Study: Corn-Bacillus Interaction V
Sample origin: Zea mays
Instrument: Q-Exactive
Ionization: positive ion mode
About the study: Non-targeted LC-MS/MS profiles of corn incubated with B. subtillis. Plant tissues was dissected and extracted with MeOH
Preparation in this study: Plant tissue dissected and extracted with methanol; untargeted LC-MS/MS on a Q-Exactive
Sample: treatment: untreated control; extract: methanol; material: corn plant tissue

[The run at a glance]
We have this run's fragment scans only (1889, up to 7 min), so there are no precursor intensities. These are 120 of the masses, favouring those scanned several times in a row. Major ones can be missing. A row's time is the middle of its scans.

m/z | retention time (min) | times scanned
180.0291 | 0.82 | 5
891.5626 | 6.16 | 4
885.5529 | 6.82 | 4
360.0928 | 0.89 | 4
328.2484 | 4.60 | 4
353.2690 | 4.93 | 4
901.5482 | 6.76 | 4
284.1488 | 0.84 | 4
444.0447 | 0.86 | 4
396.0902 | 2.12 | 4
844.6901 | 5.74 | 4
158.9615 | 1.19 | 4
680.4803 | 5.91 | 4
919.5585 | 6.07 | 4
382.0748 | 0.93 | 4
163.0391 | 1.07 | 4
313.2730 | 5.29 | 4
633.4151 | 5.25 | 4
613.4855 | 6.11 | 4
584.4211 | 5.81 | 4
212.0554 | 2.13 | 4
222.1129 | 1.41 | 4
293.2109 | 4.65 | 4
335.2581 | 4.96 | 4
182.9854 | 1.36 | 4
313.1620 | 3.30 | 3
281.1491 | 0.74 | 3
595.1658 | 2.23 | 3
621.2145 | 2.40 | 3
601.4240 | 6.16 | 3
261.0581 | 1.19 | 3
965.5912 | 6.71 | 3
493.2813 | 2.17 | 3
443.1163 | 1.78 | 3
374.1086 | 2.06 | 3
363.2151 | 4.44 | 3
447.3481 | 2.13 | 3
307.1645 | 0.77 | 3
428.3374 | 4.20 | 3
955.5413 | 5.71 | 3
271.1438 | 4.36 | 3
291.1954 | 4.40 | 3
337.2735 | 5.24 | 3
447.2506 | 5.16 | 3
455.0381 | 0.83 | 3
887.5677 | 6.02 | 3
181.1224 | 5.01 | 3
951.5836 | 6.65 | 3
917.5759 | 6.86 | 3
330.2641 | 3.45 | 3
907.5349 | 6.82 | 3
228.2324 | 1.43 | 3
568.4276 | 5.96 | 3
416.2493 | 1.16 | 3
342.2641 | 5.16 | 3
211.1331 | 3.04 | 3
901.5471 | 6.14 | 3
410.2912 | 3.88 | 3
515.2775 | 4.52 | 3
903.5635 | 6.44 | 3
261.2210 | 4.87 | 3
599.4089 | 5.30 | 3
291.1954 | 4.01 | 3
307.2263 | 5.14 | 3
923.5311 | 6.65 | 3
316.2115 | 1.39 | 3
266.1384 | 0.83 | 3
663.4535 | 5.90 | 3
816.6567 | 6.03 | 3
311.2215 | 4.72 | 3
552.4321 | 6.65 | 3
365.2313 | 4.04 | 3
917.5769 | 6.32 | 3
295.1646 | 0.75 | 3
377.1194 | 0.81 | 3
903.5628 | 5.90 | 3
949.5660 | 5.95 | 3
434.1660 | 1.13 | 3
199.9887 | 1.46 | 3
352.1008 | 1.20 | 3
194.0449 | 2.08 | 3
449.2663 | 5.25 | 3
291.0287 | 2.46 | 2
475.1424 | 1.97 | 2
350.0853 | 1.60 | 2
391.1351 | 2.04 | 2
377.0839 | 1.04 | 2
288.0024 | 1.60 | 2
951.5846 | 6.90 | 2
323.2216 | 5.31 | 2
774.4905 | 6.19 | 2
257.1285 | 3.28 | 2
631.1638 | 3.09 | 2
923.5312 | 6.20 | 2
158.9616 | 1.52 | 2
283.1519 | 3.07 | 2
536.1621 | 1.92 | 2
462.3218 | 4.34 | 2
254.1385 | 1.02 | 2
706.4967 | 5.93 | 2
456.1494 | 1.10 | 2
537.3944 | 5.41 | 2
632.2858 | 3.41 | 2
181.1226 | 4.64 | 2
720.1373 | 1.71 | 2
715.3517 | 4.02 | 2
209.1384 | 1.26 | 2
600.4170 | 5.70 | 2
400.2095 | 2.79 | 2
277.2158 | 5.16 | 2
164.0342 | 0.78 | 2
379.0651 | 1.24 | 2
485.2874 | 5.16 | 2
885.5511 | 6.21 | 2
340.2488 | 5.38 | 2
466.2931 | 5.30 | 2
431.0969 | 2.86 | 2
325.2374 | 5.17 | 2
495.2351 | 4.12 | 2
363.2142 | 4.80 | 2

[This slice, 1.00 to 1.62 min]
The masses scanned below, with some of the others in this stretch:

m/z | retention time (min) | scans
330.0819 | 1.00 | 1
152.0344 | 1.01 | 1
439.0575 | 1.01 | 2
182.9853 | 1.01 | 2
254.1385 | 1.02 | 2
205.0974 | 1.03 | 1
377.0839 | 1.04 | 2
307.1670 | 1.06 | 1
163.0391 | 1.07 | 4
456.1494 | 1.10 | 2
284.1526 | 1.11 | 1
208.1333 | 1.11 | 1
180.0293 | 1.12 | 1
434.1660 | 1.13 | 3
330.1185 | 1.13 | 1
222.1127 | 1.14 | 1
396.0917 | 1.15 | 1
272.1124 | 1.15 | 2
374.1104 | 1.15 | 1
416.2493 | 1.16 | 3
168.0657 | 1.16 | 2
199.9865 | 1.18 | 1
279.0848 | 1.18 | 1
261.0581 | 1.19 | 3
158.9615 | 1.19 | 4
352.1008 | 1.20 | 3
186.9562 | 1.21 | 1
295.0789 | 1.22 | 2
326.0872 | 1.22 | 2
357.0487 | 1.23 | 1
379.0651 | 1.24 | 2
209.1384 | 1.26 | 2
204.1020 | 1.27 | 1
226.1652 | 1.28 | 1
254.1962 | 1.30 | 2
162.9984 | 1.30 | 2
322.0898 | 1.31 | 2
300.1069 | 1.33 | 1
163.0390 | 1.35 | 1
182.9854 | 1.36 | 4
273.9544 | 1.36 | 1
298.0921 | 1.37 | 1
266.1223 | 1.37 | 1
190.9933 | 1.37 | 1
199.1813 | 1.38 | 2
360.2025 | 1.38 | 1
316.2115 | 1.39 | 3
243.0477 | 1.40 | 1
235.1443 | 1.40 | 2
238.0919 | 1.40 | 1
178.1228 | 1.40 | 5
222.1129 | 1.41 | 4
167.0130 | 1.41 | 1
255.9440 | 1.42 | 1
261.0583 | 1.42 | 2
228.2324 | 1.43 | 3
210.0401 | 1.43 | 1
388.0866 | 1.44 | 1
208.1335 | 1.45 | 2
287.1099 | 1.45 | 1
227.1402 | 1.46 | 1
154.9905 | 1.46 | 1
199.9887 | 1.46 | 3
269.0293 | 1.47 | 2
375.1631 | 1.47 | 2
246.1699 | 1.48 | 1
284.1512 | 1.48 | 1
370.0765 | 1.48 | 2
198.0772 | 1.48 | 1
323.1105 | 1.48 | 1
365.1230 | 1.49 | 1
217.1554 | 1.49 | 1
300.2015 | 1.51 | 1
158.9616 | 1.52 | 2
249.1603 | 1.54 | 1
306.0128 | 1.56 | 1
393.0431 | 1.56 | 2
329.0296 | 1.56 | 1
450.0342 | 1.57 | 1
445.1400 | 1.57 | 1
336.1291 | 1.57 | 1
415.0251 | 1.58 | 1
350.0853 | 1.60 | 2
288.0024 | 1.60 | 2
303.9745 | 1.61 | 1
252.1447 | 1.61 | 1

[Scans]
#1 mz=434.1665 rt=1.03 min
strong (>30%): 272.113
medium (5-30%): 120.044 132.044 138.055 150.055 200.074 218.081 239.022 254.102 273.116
Ion C18H28NO11+, likely [M+H]+ of C18H27NO11; structure open.
Structure candidates for C18H27NO11 [M+H]+, most likely first:
- 0.11 O=C(O)c1ccccc1NCC(O)C(OC1OC(CO)C(O)C(O)C1O)C(O)CO (in silico)
- 0.06 O=C(O)c1ccccc1NCC(O)C(O)C(O)COC1OC(CO)C(O)C(O)C1O (in silico)
- 0.03 O=C(O)c1ccccc1NCC(O)C(O)C(CO)OC1OC(CO)C(O)C(O)C1O (in silico)
- 0.80 something else
Peaks:
- 120.044: C7H6NO+
- 132.044: C8H6NO+
- 138.055: C7H8NO2+
- 150.055: C8H8NO2+
- 218.081: C12H12NO3+
- 254.102: C12H16NO5+
- 272.113: C12H18NO6+

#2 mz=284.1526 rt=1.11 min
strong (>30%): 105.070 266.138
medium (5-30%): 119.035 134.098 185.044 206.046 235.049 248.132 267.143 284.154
Losses from the precursor: 2 H2O to 248.132. By mass alone: 105.070 C8H9+.

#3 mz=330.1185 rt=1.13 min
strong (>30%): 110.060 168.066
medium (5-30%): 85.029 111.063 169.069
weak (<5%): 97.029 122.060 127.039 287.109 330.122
Ion formula C14H20NO8+; adduct and structure open. Likely class: Organooxygen compounds.
Peaks:
- 85.029: C4H5O2+
- 110.060: C6H8NO+
- 168.066: C8H10NO3+
- 330.122: C14H20NO8+ precursor

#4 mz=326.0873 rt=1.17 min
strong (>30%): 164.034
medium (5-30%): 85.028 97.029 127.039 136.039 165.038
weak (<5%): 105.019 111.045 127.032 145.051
Ion C14H16NO8+, likely [M+H]+ of C14H15NO8; structure open.
Structure candidates, most likely first:
- 0.06 DIBOA + O-Hex, O=C1C(OC2OC(CO)C(O)C(O)C2O)Oc2ccccc2N1O as [M+H-H2O]+
- 0.04 O=C1Nc2c(OC3OC(CO)C(O)C(O)C3O)cccc2C1=O as [M+H]+ (in silico)
- 0.03 O=C1Nc2ccc(OC3OC(CO)C(O)C(O)C3O)cc2C1=O as [M+H]+ (in silico)
- 0.87 something else
Peaks:
- 85.028: C4H5O2+
- 97.029: C5H5O2+
- 127.039: C6H7O3+
- 136.039: C7H6NO2+
- 164.034: C8H6NO3+

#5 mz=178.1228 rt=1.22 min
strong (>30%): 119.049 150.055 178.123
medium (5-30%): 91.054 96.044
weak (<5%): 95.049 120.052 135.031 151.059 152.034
Ion formula C11H16NO+; adduct and structure open.
Peaks:
- 91.054: C7H7+ (C4H9NO lost)
- 95.049: C6H7O+ (C5H9N lost)
- 96.044: C5H6NO+ (C6H10 lost)
- 119.049: C8H7O+ (C3H9N lost)
- 178.123: C11H16NO+ precursor

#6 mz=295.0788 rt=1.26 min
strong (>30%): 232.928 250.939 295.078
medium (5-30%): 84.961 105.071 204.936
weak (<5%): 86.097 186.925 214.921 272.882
Reads as inorganic or metal-containing ion.

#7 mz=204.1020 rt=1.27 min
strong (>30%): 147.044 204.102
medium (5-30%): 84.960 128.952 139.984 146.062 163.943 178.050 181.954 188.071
Tentatively N-cyclopropyl-3-(4-hydroxyphenyl)prop-2-enamide, O=C(C=Cc1ccc(O)cc1)NC1CC1 or a related isomer (C12H13NO2, [M+H]+).

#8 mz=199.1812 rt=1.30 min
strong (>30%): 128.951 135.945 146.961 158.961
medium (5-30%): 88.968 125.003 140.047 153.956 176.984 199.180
Ion formula probably C11H23N2O+. The call may need more than this one scan. Some main peaks are unassigned, so the spectrum may be mixed.

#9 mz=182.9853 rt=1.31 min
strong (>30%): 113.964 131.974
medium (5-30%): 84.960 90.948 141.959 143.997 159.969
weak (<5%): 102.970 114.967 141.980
Reads as inorganic or metal-containing ion.

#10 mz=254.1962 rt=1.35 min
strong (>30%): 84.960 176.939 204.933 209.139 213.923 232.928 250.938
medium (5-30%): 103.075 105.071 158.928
Ion formula probably C11H28NO5+. This scan alone may not settle the call. Some main peaks are unassigned, so the spectrum may be mixed.

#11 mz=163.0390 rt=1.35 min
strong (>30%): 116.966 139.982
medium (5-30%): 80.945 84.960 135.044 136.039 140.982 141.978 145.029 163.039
Ion formula probably C9H7O3+. Some main peaks are unassigned, so the spectrum may be mixed.

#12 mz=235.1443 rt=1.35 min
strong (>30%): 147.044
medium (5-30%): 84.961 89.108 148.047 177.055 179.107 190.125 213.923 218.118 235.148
[M+H]+ of C13H18N2O2, probably Coumaroyl putrescin, NCCCCNC(=O)C=Cc1ccc(O)cc1. This scan alone may not settle the call.
Structure candidates for C13H18N2O2 [M+H]+, most likely first:
- 0.81 Coumaroyl putrescin, NCCCCNC(=O)C=Cc1ccc(O)cc1
- 0.19 something else
Peaks:
- 89.108: C4H13N2+ from *NCCCCN
- 147.044: C9H7O2+ coumaroyl acylium
- 179.107: C11H15O2+ (C2H4N2 lost)
- 218.118: C13H16NO2+ (NH3 lost)

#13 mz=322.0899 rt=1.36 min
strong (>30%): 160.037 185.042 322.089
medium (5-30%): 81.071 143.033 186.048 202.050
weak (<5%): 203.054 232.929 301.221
Ion C13H17NNaO7+, likely [M+Na]+ of C13H17NO7; structure open.
Structure candidates for C13H17NO7 [M+Na]+, most likely first:
- 0.36 anthraniloyl-O-glucose, Nc1ccccc1C(=O)OC1OC(CO)C(O)C(O)C1O
- 0.07 O=C(O)c1ccccc1NC1OC(CO)C(O)C(O)C1O
- 0.57 something else
Peaks:
- 81.071: C6H9+
- 143.033: C6H7O4+
- 160.037: C7H7NNaO2+
- 185.042: C6H10NaO5+
- 202.050: C11H8NO3+
- 322.089: C13H17NNaO7+ precursor

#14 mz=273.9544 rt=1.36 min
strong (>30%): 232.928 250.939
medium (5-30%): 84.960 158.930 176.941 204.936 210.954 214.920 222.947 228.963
Reads as inorganic or metal-containing ion.

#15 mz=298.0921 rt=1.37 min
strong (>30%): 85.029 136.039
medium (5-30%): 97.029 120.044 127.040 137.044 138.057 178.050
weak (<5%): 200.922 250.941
Ion C13H16NO7+, likely [M+H]+ of C13H15NO7; structure open.
Structure candidates for C13H15NO7 [M+H]+, most likely first:
- 0.30 O=c1oc2ccccc2n1C1OC(CO)C(O)C(O)C1O
- 0.25 O=C1OC2C(O)C(O)C(CO)OC2N1c1ccccc1O
- 0.45 something else
Peaks:
- 85.029: C4H5O2+
- 97.029: C5H5O2+
- 120.044: C7H6NO+
- 136.039: C7H6NO2+
- 178.050: C9H8NO3+

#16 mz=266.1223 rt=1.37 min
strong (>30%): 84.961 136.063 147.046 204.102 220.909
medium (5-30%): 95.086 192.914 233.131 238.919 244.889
Ion formula probably C14H20NO2S+. This scan alone may not settle the call.

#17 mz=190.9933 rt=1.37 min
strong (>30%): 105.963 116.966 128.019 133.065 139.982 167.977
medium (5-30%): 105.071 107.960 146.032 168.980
Reads as inorganic or metal-containing ion.

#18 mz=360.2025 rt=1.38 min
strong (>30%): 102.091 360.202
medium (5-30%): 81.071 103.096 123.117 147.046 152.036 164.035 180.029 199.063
Ion C17H30NO7+, likely [M+H]+ of C17H29NO7; structure open. This scan alone may not settle the call.
Structure candidates for C17H29NO7 [M+H]+, most likely first:
- 0.11 CC1(C)CC(OC(=O)CC(CC(=O)O)C(=O)O)CC(C)(C)N1CCO (in silico)
- 0.89 something else
Peaks:
- 81.071: C6H9+
- 102.091: C5H12NO+
- 123.117: C9H15+
- 164.035: C8H6NO3+
- 180.029: C8H6NO4+
- 360.202: C17H30NO7+ precursor

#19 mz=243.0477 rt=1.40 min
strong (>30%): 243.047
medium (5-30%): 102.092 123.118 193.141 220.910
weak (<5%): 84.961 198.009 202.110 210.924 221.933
Unknown.

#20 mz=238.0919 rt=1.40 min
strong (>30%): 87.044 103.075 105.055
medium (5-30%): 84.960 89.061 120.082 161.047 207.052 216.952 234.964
Ion C8H16NO7+, likely [M+NH4]+ of C8H12O7; structure open.
Peaks:
- 87.044: C4H7O2+
- 89.061: C4H9O2+
- 103.075: C5H11O2+
- 105.055: C4H9O3+

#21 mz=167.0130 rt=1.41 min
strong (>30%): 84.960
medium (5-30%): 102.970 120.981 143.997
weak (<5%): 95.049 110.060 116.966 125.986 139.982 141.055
Reads as inorganic or metal-containing ion.

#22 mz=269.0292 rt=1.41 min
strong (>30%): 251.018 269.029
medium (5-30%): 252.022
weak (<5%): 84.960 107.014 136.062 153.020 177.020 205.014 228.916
Tentative formulas, best first: C11H9O8+, score 0.96. Losses from the precursor: H2O to 251.018.

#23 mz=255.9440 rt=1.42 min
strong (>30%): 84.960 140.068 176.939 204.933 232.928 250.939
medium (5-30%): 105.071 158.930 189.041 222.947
Reads as inorganic or metal-containing ion.

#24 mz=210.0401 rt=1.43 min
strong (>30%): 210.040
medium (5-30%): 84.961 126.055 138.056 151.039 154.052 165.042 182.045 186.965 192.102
Ion formula C9H8NO5+; adduct and structure open. This scan alone may not settle the call.

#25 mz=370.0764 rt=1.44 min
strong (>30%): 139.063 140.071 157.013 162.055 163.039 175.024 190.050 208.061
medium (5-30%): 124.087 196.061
Ion C15H16NO10+, likely [M+H]+ of C15H15NO10; structure open. This scan alone may not settle the call.
Peaks:
- 139.063: C7H9NO2+•
- 140.071: C7H10NO2+
- 157.013: C6H5O5+
- 162.055: C9H8NO2+
- 163.039: C9H7O3+
- 175.024: C6H7O6+
- 190.050: C10H8NO3+
- 196.061: C9H10NO4+
- 208.061: C10H10NO4+

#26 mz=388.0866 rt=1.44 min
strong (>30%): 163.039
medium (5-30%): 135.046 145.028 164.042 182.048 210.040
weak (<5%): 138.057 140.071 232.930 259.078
Ion C15H18NO11+, likely [M+H]+ of C15H17NO11; structure open.
Structure candidates, most likely first:
- 0.07 O=C(C=Cc1ccc(O)c(O)c1)OC(C(=O)O)C(O)C(O)C(O)C(=O)NO as [M+H]+ (in silico)
- 0.05 2-O-Caffeoylhydroxycitric acid, O=C(O)CC(O)(C(=O)O)C(OC(=O)C=Cc1ccc(O)c(O)c1)C(=O)O as [M+NH4]+
- 0.88 something else
Peaks:
- 145.028: C9H5O2+
- 163.039: C9H7O3+
- 210.040: C9H8NO5+

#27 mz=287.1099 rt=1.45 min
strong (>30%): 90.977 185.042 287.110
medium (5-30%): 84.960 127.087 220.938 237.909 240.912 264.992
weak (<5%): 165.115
Ion formula probably C11H20NaO7+. This scan alone may not settle the call.

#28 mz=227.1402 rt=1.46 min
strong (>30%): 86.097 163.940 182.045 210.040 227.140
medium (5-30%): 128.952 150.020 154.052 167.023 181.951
Ion C11H19N2O3+, likely [M+H]+ of C11H18N2O3; structure open. Some main peaks are unassigned, so the spectrum may be mixed.

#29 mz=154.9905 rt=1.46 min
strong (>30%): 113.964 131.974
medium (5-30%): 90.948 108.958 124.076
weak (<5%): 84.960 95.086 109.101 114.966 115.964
Reads as inorganic or metal-containing ion.

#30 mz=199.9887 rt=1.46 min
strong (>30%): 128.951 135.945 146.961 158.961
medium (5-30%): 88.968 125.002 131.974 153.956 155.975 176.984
Reads as inorganic or metal-containing ion.

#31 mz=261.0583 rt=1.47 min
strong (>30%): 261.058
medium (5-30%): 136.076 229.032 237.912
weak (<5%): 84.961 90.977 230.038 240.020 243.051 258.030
Ion C8H14NaO8+, likely [M+Na]+ of C8H14O8; structure open.

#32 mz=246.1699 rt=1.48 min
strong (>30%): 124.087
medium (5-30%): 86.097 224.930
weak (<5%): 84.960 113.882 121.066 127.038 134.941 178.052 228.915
Ion formula probably C12H24NO4+. The call may need more than this one scan.

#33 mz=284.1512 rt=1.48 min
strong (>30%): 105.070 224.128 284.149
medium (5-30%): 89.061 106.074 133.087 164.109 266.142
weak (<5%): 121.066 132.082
Ion formula probably C14H22NO5+.
Peaks:
- 89.061: C4H9O2+
- 105.070: C8H9+
- 121.066: C8H9O+
- 132.082: C9H10N+
- 224.128: C12H18NO3+ (C2H4O2 lost)
- 284.149: C14H22NO5+ precursor

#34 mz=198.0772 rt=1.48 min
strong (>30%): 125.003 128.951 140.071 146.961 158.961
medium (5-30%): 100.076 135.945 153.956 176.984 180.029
Ion formula probably C9H12NO4+. This scan alone may not settle the call. Some main peaks are unassigned, so the spectrum may be mixed.

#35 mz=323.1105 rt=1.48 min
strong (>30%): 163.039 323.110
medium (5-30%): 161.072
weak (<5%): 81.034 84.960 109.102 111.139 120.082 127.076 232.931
Ion formula probably C14H20NaO7+. This ion alone may not settle the call.
Peaks:
- 81.034: C5H5O+
- 127.076: C7H11O2+
- 163.039: C9H7O3+
- 323.110: C14H20NaO7+ precursor

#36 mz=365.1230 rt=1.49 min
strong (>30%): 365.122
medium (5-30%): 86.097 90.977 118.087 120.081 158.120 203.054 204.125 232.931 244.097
By mass alone: 120.081 C8H10N+, 118.087 C5H12NO2+, 86.097 C5H12N+. Possible markers: 120.081 (phenylalanine immonium), 86.097 (leucine or isoleucine immonium).

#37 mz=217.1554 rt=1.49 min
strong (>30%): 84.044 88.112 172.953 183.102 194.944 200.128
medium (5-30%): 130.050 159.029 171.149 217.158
Ion C10H21N2O3+, likely [M+H]+ of C10H20N2O3; structure open.

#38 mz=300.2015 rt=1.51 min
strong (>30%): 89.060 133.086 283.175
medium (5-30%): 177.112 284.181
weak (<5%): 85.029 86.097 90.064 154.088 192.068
Hexaethylene glycol, OCCOCCOCCOCCOCCOCCO; C12H26O7, [M+NH4]+. No standard was run. Likely class: Organooxygen compounds.
Structure candidates for C12H26O7 [M+NH4]+, most likely first:
- 0.92 Hexaethylene glycol, OCCOCCOCCOCCOCCOCCO
- 0.08 something else
Peaks:
- 85.029: C4H5O2+
- 89.060: C4H9O2+ from *CCOCCO
- 133.086: C6H13O3+ from *CCOCCOCCO
- 283.175: C12H27O7+ (NH3 lost)

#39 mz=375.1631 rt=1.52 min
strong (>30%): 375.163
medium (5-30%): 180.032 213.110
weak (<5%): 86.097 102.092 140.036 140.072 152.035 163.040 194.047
Losses from the precursor: C6H10O5 to 213.110. By mass alone: 102.092 C5H12NO+, 86.097 C5H12N+. Possible markers: 86.097 (leucine or isoleucine immonium).

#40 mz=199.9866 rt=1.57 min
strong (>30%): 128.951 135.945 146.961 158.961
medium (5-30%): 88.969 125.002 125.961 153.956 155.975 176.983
Reads as inorganic or metal-containing ion.

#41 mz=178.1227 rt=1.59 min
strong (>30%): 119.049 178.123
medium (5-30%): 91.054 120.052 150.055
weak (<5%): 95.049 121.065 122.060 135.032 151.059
Ion formula C11H16NO+; adduct and structure open.
Peaks:
- 91.054: C7H7+ (C4H9NO lost)
- 95.049: C6H7O+ (C5H9N lost)
- 119.049: C8H7O+ (C3H9N lost)
- 121.065: C8H9O+ (C3H7N lost)
- 122.060: C7H8NO+ (C4H8 lost)
- 178.123: C11H16NO+ precursor

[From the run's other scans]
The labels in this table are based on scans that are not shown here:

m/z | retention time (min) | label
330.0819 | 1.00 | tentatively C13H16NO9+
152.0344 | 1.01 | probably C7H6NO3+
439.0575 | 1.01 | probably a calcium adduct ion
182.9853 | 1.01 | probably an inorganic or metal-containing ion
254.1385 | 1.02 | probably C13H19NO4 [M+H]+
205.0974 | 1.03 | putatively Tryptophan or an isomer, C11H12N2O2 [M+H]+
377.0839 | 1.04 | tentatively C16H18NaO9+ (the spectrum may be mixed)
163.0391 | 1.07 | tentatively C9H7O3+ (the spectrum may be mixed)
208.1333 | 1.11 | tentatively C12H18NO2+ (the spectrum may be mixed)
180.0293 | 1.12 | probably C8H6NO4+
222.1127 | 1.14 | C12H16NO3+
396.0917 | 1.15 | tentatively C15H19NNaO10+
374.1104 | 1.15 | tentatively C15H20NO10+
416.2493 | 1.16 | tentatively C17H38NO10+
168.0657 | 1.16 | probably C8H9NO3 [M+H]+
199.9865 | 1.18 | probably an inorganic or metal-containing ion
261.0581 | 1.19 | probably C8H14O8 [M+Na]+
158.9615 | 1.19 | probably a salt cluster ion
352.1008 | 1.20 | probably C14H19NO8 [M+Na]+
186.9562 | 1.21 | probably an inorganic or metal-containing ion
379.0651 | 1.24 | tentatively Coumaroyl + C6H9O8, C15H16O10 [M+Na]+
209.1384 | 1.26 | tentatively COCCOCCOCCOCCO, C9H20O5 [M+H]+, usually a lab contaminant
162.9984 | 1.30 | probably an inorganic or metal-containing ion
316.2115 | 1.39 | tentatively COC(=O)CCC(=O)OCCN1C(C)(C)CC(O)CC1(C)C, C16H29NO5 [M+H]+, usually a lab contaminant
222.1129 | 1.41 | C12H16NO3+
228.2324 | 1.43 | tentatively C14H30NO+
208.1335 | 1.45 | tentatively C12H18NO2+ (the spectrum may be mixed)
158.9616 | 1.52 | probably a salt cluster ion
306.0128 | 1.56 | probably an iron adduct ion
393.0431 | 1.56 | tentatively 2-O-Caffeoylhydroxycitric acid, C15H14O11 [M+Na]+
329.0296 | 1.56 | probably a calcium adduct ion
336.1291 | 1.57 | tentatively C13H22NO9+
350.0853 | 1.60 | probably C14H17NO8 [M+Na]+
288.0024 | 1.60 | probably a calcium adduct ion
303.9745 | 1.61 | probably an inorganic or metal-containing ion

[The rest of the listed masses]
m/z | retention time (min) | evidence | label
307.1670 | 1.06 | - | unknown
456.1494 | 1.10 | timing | probably [M+Na]+ of the molecule that gives 434.1660 (C18H27NO11)
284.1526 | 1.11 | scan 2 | unknown
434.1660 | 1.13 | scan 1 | probably C18H27NO11 [M+H]+
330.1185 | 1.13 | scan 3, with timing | probably [M+H]+ of the molecule that gives 352.1008 (C14H19NO8)
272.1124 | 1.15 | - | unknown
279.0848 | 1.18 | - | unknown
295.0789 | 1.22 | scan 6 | probably an inorganic or metal-containing ion
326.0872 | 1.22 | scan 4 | probably C14H15NO8 [M+H]+
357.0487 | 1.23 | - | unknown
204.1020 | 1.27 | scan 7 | tentatively N-cyclopropyl-3-(4-hydroxyphenyl)prop-2-enamide or an isomer, C12H13NO2 [M+H]+
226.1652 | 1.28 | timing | probably [M+NH4]+ of the molecule that gives 209.1384 (tentatively COCCOCCOCCOCCO), usually a lab contaminant
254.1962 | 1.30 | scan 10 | tentatively C11H28NO5+ (the spectrum may be mixed)
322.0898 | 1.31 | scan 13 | probably C13H17NO7 [M+Na]+
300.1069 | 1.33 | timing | probably [M+H]+ of the molecule that gives 322.0898 (C13H17NO7)
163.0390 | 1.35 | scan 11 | tentatively C9H7O3+ (the spectrum may be mixed)
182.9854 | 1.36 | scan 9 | probably an inorganic or metal-containing ion
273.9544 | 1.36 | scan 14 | probably an inorganic or metal-containing ion
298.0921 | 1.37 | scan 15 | probably C13H15NO7 [M+H]+
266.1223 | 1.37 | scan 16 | tentatively C14H20NO2S+
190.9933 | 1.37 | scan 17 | probably an inorganic or metal-containing ion
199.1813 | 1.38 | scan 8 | tentatively C11H23N2O+ (the spectrum may be mixed)
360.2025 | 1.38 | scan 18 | probably C17H29NO7 [M+H]+
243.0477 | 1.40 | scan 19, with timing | probably [M+Na]+ of the molecule that gives 238.0919 (C8H12O7)
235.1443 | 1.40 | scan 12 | likely Coumaroyl putrescin, C13H18N2O2 [M+H]+
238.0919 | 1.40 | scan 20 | probably C8H12O7 [M+NH4]+
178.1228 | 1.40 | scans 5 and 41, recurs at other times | C11H16NO+ (perhaps background, or a peak's tail)
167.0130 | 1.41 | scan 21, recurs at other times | probably an inorganic or metal-containing ion (perhaps background, or a peak's tail)
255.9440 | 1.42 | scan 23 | probably an inorganic or metal-containing ion
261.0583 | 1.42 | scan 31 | probably C8H14O8 [M+Na]+
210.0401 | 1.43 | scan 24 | probably C9H8NO5+
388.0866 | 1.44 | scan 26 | probably C15H17NO11 [M+H]+
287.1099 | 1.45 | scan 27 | tentatively C11H20NaO7+
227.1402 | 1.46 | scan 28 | probably C11H18N2O3 [M+H]+ (the spectrum may be mixed)
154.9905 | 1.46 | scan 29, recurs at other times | probably an inorganic or metal-containing ion (perhaps background, or a peak's tail)
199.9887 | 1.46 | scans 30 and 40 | probably an inorganic or metal-containing ion
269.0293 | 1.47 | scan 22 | unknown
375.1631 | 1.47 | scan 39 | unknown
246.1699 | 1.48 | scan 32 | tentatively C12H24NO4+
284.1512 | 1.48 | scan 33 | tentatively C14H22NO5+
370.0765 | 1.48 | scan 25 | probably C15H15NO10 [M+H]+
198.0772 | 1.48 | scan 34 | tentatively C9H12NO4+ (the spectrum may be mixed)
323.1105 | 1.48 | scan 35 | tentatively C14H20NaO7+
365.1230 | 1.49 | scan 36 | unknown
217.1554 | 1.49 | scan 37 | probably C10H20N2O3 [M+H]+
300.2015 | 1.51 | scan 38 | Hexaethylene glycol, C12H26O7 [M+NH4]+, usually a lab contaminant
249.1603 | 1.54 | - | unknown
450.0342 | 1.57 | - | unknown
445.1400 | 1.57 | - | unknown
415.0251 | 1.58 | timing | probably [M+2Na-H]+ of the molecule that gives 393.0431 (tentatively 2-O-Caffeoylhydroxycitric acid)
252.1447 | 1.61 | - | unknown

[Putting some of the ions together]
- At 1.13 min, 2 masses probably come from one molecule, C18H27NO11: 434.1660 [M+H]+ and 456.1494 [M+Na]+.
- At 1.20 min, 2 masses probably come from one molecule, C14H19NO8: 352.1008 [M+Na]+ and 330.1185 [M+H]+.
- At 1.26 min, 2 masses probably come from one molecule, tentatively COCCOCCOCCOCCO (C9H20O5), usually a lab contaminant: 209.1384 [M+H]+ and 226.1652 [M+NH4]+.
- At 1.31 min, 2 masses probably come from one molecule, C13H17NO7: 322.0898 [M+Na]+ and 300.1069 [M+H]+.
- At 1.40 min, 2 masses probably come from one molecule, C8H12O7: 238.0919 [M+NH4]+ and 243.0477 [M+Na]+.
- At 1.56 min, 2 masses probably come from one molecule, tentatively 2-O-Caffeoylhydroxycitric acid (C15H14O11): 393.0431 [M+Na]+ and 415.0251 [M+2Na-H]+.